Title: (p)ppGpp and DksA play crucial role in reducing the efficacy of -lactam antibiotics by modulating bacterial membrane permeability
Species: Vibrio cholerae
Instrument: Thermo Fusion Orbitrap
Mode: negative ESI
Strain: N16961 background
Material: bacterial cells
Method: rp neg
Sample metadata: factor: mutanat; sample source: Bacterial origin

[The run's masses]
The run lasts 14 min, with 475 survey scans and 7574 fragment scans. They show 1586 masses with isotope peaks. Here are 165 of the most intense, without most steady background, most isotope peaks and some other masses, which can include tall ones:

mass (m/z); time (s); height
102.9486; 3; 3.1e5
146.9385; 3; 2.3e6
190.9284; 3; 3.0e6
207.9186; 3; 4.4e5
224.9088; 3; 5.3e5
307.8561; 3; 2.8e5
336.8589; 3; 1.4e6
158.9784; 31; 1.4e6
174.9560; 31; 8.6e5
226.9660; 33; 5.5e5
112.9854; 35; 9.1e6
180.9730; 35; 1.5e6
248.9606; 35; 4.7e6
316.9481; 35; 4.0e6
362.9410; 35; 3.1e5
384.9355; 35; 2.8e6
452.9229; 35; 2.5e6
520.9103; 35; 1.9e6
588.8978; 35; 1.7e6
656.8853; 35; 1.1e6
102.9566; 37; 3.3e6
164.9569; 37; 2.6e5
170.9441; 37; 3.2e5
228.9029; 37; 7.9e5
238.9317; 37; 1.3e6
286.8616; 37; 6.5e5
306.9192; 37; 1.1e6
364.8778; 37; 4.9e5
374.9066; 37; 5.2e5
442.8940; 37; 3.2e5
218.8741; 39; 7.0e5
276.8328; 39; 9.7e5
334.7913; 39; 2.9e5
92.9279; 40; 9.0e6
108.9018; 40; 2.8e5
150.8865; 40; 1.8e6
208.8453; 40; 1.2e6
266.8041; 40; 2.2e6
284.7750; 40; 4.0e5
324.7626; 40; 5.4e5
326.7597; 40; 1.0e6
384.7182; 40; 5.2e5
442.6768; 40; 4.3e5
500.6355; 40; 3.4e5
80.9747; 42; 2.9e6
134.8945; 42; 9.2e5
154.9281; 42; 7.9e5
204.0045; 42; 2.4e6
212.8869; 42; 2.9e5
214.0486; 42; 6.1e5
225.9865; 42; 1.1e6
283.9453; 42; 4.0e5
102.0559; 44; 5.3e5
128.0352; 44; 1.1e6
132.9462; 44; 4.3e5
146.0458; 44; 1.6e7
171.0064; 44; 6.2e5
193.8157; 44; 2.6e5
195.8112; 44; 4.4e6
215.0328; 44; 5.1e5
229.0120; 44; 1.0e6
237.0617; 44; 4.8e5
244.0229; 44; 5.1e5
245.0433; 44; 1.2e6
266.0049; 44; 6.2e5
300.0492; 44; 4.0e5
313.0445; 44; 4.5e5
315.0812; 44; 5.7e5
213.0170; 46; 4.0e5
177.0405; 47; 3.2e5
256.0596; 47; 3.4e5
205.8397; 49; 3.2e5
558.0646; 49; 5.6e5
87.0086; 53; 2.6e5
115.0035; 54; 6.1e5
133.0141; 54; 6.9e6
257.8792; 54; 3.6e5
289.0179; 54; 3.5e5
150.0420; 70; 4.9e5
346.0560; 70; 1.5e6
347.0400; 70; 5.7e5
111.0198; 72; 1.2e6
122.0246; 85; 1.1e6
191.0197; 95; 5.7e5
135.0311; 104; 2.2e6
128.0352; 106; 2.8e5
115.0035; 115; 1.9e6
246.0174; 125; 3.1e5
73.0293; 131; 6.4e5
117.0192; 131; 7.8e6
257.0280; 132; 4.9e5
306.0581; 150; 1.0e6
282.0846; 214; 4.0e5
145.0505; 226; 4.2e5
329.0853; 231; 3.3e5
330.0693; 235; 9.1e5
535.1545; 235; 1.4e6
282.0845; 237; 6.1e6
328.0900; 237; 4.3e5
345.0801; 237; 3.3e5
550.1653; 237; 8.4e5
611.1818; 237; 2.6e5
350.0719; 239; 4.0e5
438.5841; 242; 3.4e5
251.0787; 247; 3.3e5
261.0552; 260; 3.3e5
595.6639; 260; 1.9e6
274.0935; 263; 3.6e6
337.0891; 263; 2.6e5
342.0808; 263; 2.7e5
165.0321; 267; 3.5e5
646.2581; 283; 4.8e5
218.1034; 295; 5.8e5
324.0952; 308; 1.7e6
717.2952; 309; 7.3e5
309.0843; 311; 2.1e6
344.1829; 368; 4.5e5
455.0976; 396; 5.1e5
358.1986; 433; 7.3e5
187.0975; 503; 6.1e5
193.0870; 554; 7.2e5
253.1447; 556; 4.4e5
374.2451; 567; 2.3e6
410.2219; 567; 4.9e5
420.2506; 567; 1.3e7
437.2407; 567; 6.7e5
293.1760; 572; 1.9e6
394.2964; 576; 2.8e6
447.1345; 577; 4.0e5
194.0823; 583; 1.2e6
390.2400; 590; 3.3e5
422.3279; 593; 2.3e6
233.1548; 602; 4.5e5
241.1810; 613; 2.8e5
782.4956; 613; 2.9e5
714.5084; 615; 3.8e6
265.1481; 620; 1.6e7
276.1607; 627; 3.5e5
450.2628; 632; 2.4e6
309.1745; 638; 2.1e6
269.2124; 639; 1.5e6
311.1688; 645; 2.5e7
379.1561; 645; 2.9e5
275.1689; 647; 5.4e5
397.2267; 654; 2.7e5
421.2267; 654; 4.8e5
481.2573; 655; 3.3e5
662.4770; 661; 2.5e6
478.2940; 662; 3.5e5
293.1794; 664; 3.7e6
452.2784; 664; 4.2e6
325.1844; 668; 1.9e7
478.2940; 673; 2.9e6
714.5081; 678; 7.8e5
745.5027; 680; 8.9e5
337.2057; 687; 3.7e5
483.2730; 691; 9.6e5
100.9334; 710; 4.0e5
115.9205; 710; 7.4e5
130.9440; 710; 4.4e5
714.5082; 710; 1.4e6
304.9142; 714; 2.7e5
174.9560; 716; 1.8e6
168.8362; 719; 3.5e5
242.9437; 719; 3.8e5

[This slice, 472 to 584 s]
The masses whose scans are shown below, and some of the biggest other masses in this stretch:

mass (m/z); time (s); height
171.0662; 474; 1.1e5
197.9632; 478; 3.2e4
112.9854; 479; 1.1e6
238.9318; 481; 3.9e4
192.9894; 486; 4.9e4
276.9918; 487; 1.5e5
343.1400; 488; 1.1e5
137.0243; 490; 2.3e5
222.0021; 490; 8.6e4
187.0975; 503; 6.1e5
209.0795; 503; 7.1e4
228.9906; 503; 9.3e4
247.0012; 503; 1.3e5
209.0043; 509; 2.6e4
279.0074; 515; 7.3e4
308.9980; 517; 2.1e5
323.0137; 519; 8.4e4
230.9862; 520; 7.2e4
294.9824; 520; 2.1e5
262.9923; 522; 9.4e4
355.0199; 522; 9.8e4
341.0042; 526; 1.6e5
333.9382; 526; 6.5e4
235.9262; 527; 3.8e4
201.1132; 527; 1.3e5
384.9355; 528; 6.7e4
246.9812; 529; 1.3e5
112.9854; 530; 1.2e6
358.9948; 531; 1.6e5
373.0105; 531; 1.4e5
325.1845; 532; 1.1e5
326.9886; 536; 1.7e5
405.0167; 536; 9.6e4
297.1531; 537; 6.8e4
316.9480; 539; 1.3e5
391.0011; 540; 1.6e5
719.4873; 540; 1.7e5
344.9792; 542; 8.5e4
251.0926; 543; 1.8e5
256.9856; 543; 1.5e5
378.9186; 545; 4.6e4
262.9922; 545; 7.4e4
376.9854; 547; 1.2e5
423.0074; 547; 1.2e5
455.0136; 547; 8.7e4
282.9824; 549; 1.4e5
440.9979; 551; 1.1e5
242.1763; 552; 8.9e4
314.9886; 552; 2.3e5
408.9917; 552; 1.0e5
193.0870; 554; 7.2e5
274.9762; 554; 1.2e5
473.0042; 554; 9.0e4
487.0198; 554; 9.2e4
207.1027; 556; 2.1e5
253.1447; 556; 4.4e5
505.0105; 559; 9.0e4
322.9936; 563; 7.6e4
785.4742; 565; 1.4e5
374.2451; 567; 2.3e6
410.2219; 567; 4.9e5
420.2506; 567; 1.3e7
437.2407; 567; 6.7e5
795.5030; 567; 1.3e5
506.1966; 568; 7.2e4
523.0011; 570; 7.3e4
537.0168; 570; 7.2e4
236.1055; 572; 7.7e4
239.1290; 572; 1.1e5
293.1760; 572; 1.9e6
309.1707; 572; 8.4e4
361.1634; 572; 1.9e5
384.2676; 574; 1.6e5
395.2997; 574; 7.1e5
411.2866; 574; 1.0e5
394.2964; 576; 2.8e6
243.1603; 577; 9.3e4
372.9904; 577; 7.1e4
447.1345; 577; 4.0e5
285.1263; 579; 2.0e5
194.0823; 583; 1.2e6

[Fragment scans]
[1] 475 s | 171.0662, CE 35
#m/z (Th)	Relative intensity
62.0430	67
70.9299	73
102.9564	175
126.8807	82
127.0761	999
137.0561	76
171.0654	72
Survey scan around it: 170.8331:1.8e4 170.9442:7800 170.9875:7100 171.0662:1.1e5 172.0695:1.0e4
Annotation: Likely formula C8H12O4 ([M-H]-, ion C8H11O4-). (p = 0.97).
Chance of each structure for C8H12O4 [M-H]-: 0.20 1,4-Cyclohexanedicarboxylic acid, O=C(O)C1CCC(C(=O)O)CC1; 0.07 cyclohexane-1,1-dicarboxylic acid, O=C(O)C1(C(=O)O)CCCCC1; 0.06 1,2-Cyclohexanedicarboxylic acid, O=C(O)C1CCCCC1C(=O)O; 0.05 1,3-Cyclohexanedicarboxylic acid, O=C(O)C1CCCC(C(=O)O)C1; 0.62 not listed

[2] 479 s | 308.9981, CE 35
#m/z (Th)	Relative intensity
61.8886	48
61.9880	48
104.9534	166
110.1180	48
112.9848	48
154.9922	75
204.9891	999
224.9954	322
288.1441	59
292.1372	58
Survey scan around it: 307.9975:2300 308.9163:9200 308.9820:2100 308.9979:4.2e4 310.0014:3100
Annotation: Likely formula C6H5F7O2 ([M-H+HCOONa]-, ion C7H5F7NaO4-). This ion alone may not settle the call. (p = 0.91)

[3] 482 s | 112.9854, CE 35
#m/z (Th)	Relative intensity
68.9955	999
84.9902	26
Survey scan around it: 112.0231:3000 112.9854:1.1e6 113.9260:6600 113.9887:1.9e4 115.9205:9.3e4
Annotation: Composition C2F3O2-; not identified further. (p = 0.97) Likely class: Carboxylic acids and derivatives. Possibly formed in the source.

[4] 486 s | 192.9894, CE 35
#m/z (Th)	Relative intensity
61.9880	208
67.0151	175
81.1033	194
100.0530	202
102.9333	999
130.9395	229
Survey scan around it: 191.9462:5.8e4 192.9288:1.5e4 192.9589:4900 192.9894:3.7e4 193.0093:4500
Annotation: Likely inorganic or metal-containing ion. This scan alone may not settle the call. (p = 0.78)

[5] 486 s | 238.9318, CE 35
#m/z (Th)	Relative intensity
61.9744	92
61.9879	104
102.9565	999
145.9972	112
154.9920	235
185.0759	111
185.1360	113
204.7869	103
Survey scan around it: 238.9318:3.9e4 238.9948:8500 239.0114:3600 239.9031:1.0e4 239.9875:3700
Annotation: Likely salt cluster ion: C3H3O6ClNa3-. This scan alone may not settle the call. (p = 0.93)

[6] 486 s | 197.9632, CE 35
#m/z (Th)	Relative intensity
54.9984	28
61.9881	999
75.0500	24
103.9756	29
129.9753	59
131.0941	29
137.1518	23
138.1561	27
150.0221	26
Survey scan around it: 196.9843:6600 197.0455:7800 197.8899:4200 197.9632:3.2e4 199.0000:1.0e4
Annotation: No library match. Formula candidates: C3H5NO5PS-, score 0.19.

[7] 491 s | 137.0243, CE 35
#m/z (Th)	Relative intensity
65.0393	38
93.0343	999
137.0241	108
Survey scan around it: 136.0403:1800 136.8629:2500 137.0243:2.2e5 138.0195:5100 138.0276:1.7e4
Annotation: Composition C7H5O3-; not identified further. (p = 0.92)

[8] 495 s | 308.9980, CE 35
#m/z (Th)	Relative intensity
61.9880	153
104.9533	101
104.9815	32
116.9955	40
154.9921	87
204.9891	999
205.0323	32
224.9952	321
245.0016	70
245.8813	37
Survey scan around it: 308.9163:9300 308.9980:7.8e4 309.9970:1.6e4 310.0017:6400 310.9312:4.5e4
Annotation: Composition C7H5F7NaO4-; not identified further. This ion alone may not settle the call. (p = 0.98)

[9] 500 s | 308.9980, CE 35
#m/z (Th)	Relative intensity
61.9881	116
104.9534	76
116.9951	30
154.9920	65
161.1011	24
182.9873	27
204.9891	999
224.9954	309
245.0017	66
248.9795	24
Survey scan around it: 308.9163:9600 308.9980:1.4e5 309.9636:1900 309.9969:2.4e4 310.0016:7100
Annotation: Composition C7H5F7NaO4-; not identified further. This ion alone may not settle the call. (p = 0.98)

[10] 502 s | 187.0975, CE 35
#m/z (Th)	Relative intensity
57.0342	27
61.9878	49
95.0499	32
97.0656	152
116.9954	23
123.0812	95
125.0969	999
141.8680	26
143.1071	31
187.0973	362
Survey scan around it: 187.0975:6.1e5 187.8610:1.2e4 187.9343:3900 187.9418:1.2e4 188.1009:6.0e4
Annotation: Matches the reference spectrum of Azelaic acid. Formula C9H16O4, ion [M-H]-, structure O=C(O)CCCCCCCC(=O)O. In shorthand, FA 9:1;O2. The isomer Aspinonene (CC(O)C=CC(O)(CO)C1OC1C) fits about as well. Class: Fatty Acyls.

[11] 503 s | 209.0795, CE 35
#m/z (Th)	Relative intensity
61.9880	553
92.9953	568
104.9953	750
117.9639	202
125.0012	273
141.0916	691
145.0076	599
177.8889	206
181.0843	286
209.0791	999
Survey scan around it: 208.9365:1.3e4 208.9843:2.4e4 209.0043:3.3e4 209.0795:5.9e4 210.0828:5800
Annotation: Elutes with scan 10, and the two masses fit one molecule, C9H16O4, as [M-H]- there and [M+Na-2H]- here. That would make the ion C9H14NaO4-.

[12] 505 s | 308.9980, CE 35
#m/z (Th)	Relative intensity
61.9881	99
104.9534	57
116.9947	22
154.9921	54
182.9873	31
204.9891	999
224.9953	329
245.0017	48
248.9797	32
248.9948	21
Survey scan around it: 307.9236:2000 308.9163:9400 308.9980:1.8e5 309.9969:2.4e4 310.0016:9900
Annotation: Likely formula C6H5F7O2 ([M-H+HCOONa]-, ion C7H5F7NaO4-). This ion alone may not settle the call. (p = 0.91)

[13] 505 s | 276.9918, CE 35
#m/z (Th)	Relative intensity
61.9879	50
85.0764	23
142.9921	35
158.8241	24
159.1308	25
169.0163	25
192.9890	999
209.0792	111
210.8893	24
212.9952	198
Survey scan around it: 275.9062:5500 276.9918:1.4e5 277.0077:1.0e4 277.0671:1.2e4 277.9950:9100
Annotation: Composition C6H4F6NaO4-; not identified further. This ion alone may not settle the call. (p = 0.95)

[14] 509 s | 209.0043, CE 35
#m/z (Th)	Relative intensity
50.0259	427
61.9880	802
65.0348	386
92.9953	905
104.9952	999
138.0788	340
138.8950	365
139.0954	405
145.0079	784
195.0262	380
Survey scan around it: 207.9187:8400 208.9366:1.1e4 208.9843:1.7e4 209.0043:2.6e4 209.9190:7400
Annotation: Composition C5H3F6O2-; not identified further. This scan alone may not settle the call. Some main peaks are unassigned, so the spectrum may be mixed. The spectrum may be mixed.

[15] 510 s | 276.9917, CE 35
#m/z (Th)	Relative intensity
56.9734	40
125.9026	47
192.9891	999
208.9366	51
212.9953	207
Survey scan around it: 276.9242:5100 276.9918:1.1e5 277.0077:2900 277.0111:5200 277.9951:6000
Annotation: Composition C6H4F6NaO4-; not identified further. This ion alone may not settle the call. (p = 0.94)

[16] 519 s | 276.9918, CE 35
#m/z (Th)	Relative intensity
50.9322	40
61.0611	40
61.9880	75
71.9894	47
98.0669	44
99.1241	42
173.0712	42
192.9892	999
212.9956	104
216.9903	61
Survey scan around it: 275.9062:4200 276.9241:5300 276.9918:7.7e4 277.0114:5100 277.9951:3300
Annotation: Composition C6H4F6NaO4-; not identified further. This ion alone may not settle the call. (p = 0.91)

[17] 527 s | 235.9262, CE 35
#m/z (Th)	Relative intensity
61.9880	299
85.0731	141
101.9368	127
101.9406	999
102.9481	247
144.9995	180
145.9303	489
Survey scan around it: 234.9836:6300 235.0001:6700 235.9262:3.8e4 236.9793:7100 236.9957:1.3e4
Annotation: Likely inorganic or metal-containing ion. (p = 0.80)

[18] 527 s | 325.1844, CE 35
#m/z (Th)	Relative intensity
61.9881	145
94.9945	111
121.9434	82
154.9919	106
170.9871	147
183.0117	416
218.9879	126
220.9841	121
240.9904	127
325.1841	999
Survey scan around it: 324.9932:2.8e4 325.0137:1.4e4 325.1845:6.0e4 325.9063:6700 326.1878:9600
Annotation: Composition C18H29O3S-; not identified further. This scan alone may not settle the call.

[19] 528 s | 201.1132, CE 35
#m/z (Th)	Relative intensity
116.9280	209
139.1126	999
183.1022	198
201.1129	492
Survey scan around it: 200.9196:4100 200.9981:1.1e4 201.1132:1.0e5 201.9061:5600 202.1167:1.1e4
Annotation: Likely formula C10H18O4 ([M-H]-, ion C10H17O4-). (p = 0.99) Likely class: Fatty Acyls.

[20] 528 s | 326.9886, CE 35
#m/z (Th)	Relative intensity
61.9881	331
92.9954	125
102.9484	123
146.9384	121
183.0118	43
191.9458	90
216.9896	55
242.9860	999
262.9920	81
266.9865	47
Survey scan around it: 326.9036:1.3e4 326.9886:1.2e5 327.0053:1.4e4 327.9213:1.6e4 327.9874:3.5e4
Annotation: Likely inorganic or metal-containing ion. (p = 0.80)

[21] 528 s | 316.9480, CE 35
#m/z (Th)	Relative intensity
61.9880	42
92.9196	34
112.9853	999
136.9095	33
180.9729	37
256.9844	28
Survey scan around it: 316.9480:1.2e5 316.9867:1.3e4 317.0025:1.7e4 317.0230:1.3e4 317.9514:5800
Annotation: Likely inorganic or metal-containing ion. (p = 0.80)

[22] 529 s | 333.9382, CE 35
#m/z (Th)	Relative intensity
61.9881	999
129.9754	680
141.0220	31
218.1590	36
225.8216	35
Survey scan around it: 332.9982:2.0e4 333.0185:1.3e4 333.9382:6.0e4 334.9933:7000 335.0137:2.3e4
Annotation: Likely salt cluster ion: C4NO7F6Na2-. This scan alone may not settle the call. (p = 0.95)

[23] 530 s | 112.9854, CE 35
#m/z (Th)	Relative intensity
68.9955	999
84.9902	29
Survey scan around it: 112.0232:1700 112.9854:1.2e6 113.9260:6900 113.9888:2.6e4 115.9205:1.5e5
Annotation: Likely Trifluoroacetic acid, O=C(O)C(F)(F)F (C2HF3O2, [M-H]-). (p = 0.81). Likely class: Carboxylic acids and derivatives.
Chance of each structure for C2HF3O2 [M-H]-: 0.81 Trifluoroacetic acid, O=C(O)C(F)(F)F; 0.19 not listed

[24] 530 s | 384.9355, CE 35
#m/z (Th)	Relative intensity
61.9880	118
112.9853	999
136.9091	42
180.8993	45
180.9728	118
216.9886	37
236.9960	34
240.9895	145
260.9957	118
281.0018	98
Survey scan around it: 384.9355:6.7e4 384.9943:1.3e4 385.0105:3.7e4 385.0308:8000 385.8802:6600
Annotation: Likely salt cluster ion: C6O6F9Na2-. (p = 0.96) The spectrum may be mixed.

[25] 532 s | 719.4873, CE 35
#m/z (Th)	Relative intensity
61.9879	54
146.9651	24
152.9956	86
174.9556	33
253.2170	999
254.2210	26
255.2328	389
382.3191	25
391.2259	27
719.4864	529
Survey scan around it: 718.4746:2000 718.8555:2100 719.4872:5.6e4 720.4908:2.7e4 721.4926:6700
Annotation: Level 3: PG 16:0_16:1 | C38H73O10P | [M-H]-. Chain lengths come from the fragments; sn-positions and double-bond positions are open.

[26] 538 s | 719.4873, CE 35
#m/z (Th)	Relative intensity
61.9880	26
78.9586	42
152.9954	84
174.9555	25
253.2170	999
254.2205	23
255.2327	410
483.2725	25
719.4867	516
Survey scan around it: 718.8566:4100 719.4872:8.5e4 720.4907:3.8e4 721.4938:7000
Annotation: Level 3: PG 16:0_16:1 | C38H73O10P | [M-H]-.

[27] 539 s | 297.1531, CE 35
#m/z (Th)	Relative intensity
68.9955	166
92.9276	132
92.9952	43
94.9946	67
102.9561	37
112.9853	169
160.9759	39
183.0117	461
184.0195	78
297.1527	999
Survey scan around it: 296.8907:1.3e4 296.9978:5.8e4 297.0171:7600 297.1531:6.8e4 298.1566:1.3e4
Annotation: Likely formula C16H26O3S ([M-H]-, ion C16H25O3S-). (p = 0.92) Likely class: Benzene and substituted derivatives.

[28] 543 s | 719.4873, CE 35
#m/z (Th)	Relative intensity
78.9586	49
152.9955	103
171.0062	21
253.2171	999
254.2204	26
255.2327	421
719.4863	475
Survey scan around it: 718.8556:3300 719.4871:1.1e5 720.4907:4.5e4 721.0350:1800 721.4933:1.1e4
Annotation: [M-H]- of PG 16:0_16:1, C38H73O10P (rule-based lipid annotation). Double-bond positions are not determined.

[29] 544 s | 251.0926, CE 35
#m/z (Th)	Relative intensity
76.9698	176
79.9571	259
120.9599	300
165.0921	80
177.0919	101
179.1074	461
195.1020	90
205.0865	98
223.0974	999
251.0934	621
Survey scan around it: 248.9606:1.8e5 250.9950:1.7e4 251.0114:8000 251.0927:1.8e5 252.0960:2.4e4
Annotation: Composition C13H15O5-; not identified further. (p = 0.98)

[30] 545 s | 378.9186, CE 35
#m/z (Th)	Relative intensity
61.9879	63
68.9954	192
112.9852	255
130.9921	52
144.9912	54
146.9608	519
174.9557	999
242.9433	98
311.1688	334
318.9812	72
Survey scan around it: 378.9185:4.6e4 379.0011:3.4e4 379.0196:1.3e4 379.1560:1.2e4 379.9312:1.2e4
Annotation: Likely inorganic or metal-containing ion. (p = 0.80) The spectrum may be mixed.

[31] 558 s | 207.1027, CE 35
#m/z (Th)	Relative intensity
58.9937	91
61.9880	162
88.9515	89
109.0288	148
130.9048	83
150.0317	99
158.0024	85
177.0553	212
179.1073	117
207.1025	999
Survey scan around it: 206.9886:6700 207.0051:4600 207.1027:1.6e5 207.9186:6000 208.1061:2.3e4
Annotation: Composition C12H15O3-; not identified further. This scan alone may not settle the call. (p = 0.97)

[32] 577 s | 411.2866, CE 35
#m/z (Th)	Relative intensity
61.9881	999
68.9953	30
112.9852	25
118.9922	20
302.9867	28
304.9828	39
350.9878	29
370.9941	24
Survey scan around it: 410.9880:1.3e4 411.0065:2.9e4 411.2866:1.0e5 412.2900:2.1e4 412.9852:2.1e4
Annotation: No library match. Formula candidates: C22H39N2O5-, score 0.55.

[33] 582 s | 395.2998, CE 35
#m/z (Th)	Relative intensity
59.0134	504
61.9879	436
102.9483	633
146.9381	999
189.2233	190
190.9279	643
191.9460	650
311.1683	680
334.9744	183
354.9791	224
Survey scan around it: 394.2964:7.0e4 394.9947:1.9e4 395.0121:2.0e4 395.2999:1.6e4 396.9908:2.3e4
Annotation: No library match. No confident formula. The spectrum may be mixed.

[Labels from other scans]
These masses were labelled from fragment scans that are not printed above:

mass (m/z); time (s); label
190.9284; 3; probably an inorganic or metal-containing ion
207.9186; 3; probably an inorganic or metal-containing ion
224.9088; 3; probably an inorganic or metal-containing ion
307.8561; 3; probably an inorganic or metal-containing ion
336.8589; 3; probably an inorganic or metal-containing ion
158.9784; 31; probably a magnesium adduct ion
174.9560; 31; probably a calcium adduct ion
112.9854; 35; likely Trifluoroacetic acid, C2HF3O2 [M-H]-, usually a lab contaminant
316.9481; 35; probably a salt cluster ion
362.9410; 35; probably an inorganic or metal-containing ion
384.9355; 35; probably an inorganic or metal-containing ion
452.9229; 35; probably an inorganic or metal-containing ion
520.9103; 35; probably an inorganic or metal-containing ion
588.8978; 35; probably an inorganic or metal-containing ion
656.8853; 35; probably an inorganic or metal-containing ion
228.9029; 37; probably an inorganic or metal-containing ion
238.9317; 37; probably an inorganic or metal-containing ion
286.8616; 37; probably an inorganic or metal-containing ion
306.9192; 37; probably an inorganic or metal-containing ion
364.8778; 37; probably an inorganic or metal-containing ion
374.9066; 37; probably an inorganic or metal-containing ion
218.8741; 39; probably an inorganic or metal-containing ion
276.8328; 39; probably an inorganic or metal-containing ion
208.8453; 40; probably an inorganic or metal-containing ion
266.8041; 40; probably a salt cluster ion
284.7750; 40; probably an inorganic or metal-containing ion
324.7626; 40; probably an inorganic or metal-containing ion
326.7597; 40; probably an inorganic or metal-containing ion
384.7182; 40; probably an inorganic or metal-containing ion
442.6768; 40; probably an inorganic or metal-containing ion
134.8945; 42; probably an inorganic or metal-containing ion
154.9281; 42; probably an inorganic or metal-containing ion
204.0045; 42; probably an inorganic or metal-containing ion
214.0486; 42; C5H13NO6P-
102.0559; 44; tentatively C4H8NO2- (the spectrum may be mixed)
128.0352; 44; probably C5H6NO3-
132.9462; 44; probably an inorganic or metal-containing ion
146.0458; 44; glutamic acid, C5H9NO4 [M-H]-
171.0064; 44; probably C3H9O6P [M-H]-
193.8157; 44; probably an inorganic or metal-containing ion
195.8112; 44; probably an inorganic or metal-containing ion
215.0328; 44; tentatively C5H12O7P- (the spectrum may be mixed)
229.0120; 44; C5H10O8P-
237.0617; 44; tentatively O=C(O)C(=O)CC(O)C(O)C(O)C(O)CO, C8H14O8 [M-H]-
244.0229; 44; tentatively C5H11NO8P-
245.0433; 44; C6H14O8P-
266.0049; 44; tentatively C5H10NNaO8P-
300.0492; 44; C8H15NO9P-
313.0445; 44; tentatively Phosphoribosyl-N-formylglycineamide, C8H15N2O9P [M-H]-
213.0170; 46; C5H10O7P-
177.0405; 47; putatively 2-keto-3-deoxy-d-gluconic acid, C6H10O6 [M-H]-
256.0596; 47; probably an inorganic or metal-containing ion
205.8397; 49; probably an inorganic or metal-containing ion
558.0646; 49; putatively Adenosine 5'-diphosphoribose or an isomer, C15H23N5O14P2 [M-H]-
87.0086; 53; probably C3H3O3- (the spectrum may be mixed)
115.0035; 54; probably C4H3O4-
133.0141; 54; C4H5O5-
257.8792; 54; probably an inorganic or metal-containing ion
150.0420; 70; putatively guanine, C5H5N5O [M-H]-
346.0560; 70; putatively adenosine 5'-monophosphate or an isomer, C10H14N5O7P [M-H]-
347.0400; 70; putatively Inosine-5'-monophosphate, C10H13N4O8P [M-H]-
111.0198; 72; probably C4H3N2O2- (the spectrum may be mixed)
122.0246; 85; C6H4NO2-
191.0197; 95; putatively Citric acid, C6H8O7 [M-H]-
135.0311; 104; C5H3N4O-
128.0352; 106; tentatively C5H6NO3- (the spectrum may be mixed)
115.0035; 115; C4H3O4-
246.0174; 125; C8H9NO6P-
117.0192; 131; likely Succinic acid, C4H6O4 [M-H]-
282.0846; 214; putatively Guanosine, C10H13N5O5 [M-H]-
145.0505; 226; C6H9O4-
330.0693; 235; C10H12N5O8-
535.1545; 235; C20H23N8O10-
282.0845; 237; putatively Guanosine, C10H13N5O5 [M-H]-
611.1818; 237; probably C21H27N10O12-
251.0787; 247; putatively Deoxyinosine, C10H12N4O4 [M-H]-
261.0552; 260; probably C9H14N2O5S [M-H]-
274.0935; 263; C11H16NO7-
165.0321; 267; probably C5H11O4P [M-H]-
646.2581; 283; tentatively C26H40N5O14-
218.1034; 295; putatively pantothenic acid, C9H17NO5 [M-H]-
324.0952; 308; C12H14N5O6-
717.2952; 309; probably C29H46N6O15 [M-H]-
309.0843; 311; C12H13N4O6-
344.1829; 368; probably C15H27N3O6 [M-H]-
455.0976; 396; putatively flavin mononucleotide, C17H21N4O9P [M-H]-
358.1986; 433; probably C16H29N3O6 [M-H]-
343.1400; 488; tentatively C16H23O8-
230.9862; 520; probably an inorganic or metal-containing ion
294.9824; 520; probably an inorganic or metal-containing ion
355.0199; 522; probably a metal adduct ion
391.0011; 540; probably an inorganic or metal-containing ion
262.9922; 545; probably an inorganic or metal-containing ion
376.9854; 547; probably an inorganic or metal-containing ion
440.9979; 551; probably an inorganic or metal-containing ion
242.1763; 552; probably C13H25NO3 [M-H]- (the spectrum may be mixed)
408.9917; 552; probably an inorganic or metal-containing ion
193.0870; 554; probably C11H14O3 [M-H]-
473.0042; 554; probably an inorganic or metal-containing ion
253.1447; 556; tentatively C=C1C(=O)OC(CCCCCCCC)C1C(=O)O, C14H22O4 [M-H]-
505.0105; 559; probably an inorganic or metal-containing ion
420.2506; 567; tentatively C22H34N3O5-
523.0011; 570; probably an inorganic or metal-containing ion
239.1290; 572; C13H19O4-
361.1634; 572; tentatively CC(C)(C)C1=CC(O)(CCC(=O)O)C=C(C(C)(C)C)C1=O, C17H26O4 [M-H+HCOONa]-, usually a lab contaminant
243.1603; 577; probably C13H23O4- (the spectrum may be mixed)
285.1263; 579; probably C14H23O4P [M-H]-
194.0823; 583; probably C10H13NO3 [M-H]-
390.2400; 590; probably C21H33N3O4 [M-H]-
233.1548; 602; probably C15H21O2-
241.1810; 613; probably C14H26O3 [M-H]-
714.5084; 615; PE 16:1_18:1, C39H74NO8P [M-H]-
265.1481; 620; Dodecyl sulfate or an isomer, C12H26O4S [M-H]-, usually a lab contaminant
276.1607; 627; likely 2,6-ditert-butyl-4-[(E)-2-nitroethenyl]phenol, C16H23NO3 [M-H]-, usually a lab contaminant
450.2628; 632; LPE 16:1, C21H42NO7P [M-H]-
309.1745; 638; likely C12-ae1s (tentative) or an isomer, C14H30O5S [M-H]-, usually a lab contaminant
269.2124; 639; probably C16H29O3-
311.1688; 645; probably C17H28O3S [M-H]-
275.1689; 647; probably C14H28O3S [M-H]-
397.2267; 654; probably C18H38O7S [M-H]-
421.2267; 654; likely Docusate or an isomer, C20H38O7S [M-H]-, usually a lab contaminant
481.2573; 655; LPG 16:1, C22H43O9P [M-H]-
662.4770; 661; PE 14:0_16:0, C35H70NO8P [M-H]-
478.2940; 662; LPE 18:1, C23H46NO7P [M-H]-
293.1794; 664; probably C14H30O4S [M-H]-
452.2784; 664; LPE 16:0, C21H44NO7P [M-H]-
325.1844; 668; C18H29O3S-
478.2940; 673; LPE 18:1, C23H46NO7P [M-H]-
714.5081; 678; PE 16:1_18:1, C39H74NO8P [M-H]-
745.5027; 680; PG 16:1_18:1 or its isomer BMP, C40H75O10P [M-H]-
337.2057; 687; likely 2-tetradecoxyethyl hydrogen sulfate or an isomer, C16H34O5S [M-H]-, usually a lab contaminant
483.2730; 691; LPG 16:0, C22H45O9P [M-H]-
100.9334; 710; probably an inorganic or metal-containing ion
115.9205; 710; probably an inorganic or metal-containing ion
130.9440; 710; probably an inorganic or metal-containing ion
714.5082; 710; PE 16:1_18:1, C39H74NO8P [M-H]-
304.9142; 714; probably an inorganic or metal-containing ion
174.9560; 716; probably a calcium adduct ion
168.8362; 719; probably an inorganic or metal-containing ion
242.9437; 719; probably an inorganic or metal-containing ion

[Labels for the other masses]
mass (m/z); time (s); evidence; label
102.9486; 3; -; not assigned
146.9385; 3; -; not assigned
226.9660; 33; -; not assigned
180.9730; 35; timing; probably [M-H+HCOONa]- of the molecule that gives 112.9854 (likely Trifluoroacetic acid), usually a lab contaminant
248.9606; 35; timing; probably [2M+Na-2H]- of the molecule that gives 112.9854 (likely Trifluoroacetic acid), usually a lab contaminant
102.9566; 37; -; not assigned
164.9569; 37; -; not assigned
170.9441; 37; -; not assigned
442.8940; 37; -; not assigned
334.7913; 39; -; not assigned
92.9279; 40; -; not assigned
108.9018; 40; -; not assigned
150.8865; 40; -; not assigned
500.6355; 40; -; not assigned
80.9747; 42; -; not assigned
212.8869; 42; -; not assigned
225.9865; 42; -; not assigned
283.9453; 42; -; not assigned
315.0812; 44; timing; probably [2M+Na-2H]- of the molecule that gives 146.0458 (glutamic acid)
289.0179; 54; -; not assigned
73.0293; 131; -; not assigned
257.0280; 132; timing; probably [2M+Na-2H]- of the molecule that gives 117.0192 (likely Succinic acid)
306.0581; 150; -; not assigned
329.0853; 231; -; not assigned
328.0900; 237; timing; probably [M+HCOO]- of the molecule that gives 282.0845 (putatively Guanosine)
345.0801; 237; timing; probably [M+NO3]- of the molecule that gives 282.0845 (putatively Guanosine)
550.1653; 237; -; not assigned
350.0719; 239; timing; probably [M-H+HCOONa]- of the molecule that gives 282.0845 (putatively Guanosine)
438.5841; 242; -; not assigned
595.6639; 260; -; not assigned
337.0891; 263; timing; probably [M+NO3]- of the molecule that gives 274.0935 (C11H17NO7)
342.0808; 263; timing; probably [M-H+HCOONa]- of the molecule that gives 274.0935 (C11H17NO7)
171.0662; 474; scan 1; probably C8H12O4 [M-H]-
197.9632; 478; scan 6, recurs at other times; not assigned (perhaps background, or a peak's tail)
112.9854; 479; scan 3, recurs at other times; C2F3O2- (perhaps background, or a peak's tail)
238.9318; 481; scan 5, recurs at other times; probably a salt cluster ion (perhaps background, or a peak's tail)
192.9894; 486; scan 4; probably an inorganic or metal-containing ion
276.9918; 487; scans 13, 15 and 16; probably C6H4F6NaO4-
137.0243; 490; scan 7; C7H5O3-
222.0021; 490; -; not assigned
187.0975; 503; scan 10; putatively Azelaic acid or an isomer, C9H16O4 [M-H]-
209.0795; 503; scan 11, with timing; probably [M+Na-2H]- of the molecule that gives 187.0975 (putatively Azelaic acid or an isomer)
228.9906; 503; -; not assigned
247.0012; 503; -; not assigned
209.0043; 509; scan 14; probably C5H3F6O2- (the spectrum may be mixed)
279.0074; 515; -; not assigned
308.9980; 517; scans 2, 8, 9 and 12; probably C6H5F7O2 [M-H+HCOONa]-
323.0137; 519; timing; probably [M-H+CH3COONa]- of the molecule that gives 308.9980 (C6H5F7O2)
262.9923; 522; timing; probably [M+Na-2H]- of the molecule that gives 308.9980 (C6H5F7O2)
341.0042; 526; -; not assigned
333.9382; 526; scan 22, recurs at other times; probably a salt cluster ion (perhaps background, or a peak's tail)
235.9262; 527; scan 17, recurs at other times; probably an inorganic or metal-containing ion (perhaps background, or a peak's tail)
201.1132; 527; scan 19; probably C10H18O4 [M-H]-
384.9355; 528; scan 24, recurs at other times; probably a salt cluster ion (perhaps background, or a peak's tail)
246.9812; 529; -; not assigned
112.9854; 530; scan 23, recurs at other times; likely Trifluoroacetic acid, C2HF3O2 [M-H]-, usually a lab contaminant (perhaps background, or a peak's tail)
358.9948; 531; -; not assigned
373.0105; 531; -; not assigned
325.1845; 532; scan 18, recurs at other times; probably C18H29O3S- (perhaps background, or a peak's tail)
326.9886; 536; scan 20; probably an inorganic or metal-containing ion
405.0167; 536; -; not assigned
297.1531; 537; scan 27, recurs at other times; probably C16H26O3S [M-H]- (perhaps background, or a peak's tail)
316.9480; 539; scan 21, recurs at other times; probably an inorganic or metal-containing ion (perhaps background, or a peak's tail)
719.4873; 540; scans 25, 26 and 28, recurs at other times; PG 16:0_16:1 or its isomer BMP, C38H73O10P [M-H]- (perhaps background, or a peak's tail)
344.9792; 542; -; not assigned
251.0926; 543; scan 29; C13H15O5-
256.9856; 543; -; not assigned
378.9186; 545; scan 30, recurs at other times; probably an inorganic or metal-containing ion (perhaps background, or a peak's tail)
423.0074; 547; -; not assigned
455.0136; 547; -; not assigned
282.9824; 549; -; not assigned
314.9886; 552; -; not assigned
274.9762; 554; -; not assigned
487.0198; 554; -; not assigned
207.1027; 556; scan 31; probably C12H15O3-
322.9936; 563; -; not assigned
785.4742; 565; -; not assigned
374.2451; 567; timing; probably [M-H]- of the molecule that gives 420.2506 (tentatively C21H33N3O3)
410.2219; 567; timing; probably [M+Cl]- of the molecule that gives 420.2506 (tentatively C21H33N3O3)
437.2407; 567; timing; probably [M+NO3]- of the molecule that gives 420.2506 (tentatively C21H33N3O3)
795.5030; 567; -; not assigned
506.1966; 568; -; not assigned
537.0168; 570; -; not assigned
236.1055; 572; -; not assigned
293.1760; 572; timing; probably [M-H]- of the molecule that gives 361.1634 (tentatively CC(C)(C)C1=CC(O)(CCC(=O)O)C=C(C(C)(C)C)C1=O), usually a lab contaminant
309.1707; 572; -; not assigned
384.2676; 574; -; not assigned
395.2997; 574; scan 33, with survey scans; probably an isotope peak of 394.2964
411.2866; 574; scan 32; not assigned
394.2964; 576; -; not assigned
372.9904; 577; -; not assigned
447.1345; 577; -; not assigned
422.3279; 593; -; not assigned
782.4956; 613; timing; probably [M-H+HCOONa]- of the molecule that gives 714.5084 (PE 16:1_18:1)
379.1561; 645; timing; probably [M-H+HCOONa]- of the molecule that gives 311.1688 (C17H28O3S)

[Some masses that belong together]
- At 35 s, 3 masses probably come from one molecule, likely Trifluoroacetic acid (C2HF3O2), usually a lab contaminant: 112.9854 [M-H]-, 180.9730 [M-H+HCOONa]- and 248.9606 [2M+Na-2H]-.
- At 44 s, 2 masses probably come from one molecule, glutamic acid (C5H9NO4): 146.0458 [M-H]- and 315.0812 [2M+Na-2H]-.
- At 131 s, 2 masses probably come from one molecule, likely Succinic acid (C4H6O4): 117.0192 [M-H]- and 257.0280 [2M+Na-2H]-.
- At 237 s, 4 masses probably come from one molecule, putatively Guanosine (C10H13N5O5): 282.0845 [M-H]-, 328.0900 [M+HCOO]-, 345.0801 [M+NO3]- and 350.0719 [M-H+HCOONa]-.
- At 263 s, 3 masses probably come from one molecule, C11H17NO7: 274.0935 [M-H]-, 337.0891 [M+NO3]- and 342.0808 [M-H+HCOONa]-.
- At 503 s, 2 masses probably come from one molecule, putatively Azelaic acid or an isomer (C9H16O4): 187.0975 [M-H]- and 209.0795 [M+Na-2H]-.
- At 517 s, 3 masses probably come from one molecule, C6H5F7O2: 308.9980 [M-H+HCOONa]-, 262.9923 [M+Na-2H]- and 323.0137 [M-H+CH3COONa]-.
- At 567 s, 4 masses probably come from one molecule, C21H33N3O3: 420.2506 [M+HCOO]-, 374.2451 [M-H]-, 410.2219 [M+Cl]- and 437.2407 [M+NO3]-.
- At 572 s, 2 masses probably come from one molecule, tentatively CC(C)(C)C1=CC(O)(CCC(=O)O)C=C(C(C)(C)C)C1=O (C17H26O4), usually a lab contaminant: 361.1634 [M-H+HCOONa]- and 293.1760 [M-H]-.
- At 615 s, 2 masses probably come from one molecule, PE 16:1_18:1 (C39H74NO8P): 714.5084 [M-H]- and 782.4956 [M-H+HCOONa]-.
- At 645 s, 2 masses probably come from one molecule, C17H28O3S: 311.1688 [M-H]- and 379.1561 [M-H+HCOONa]-.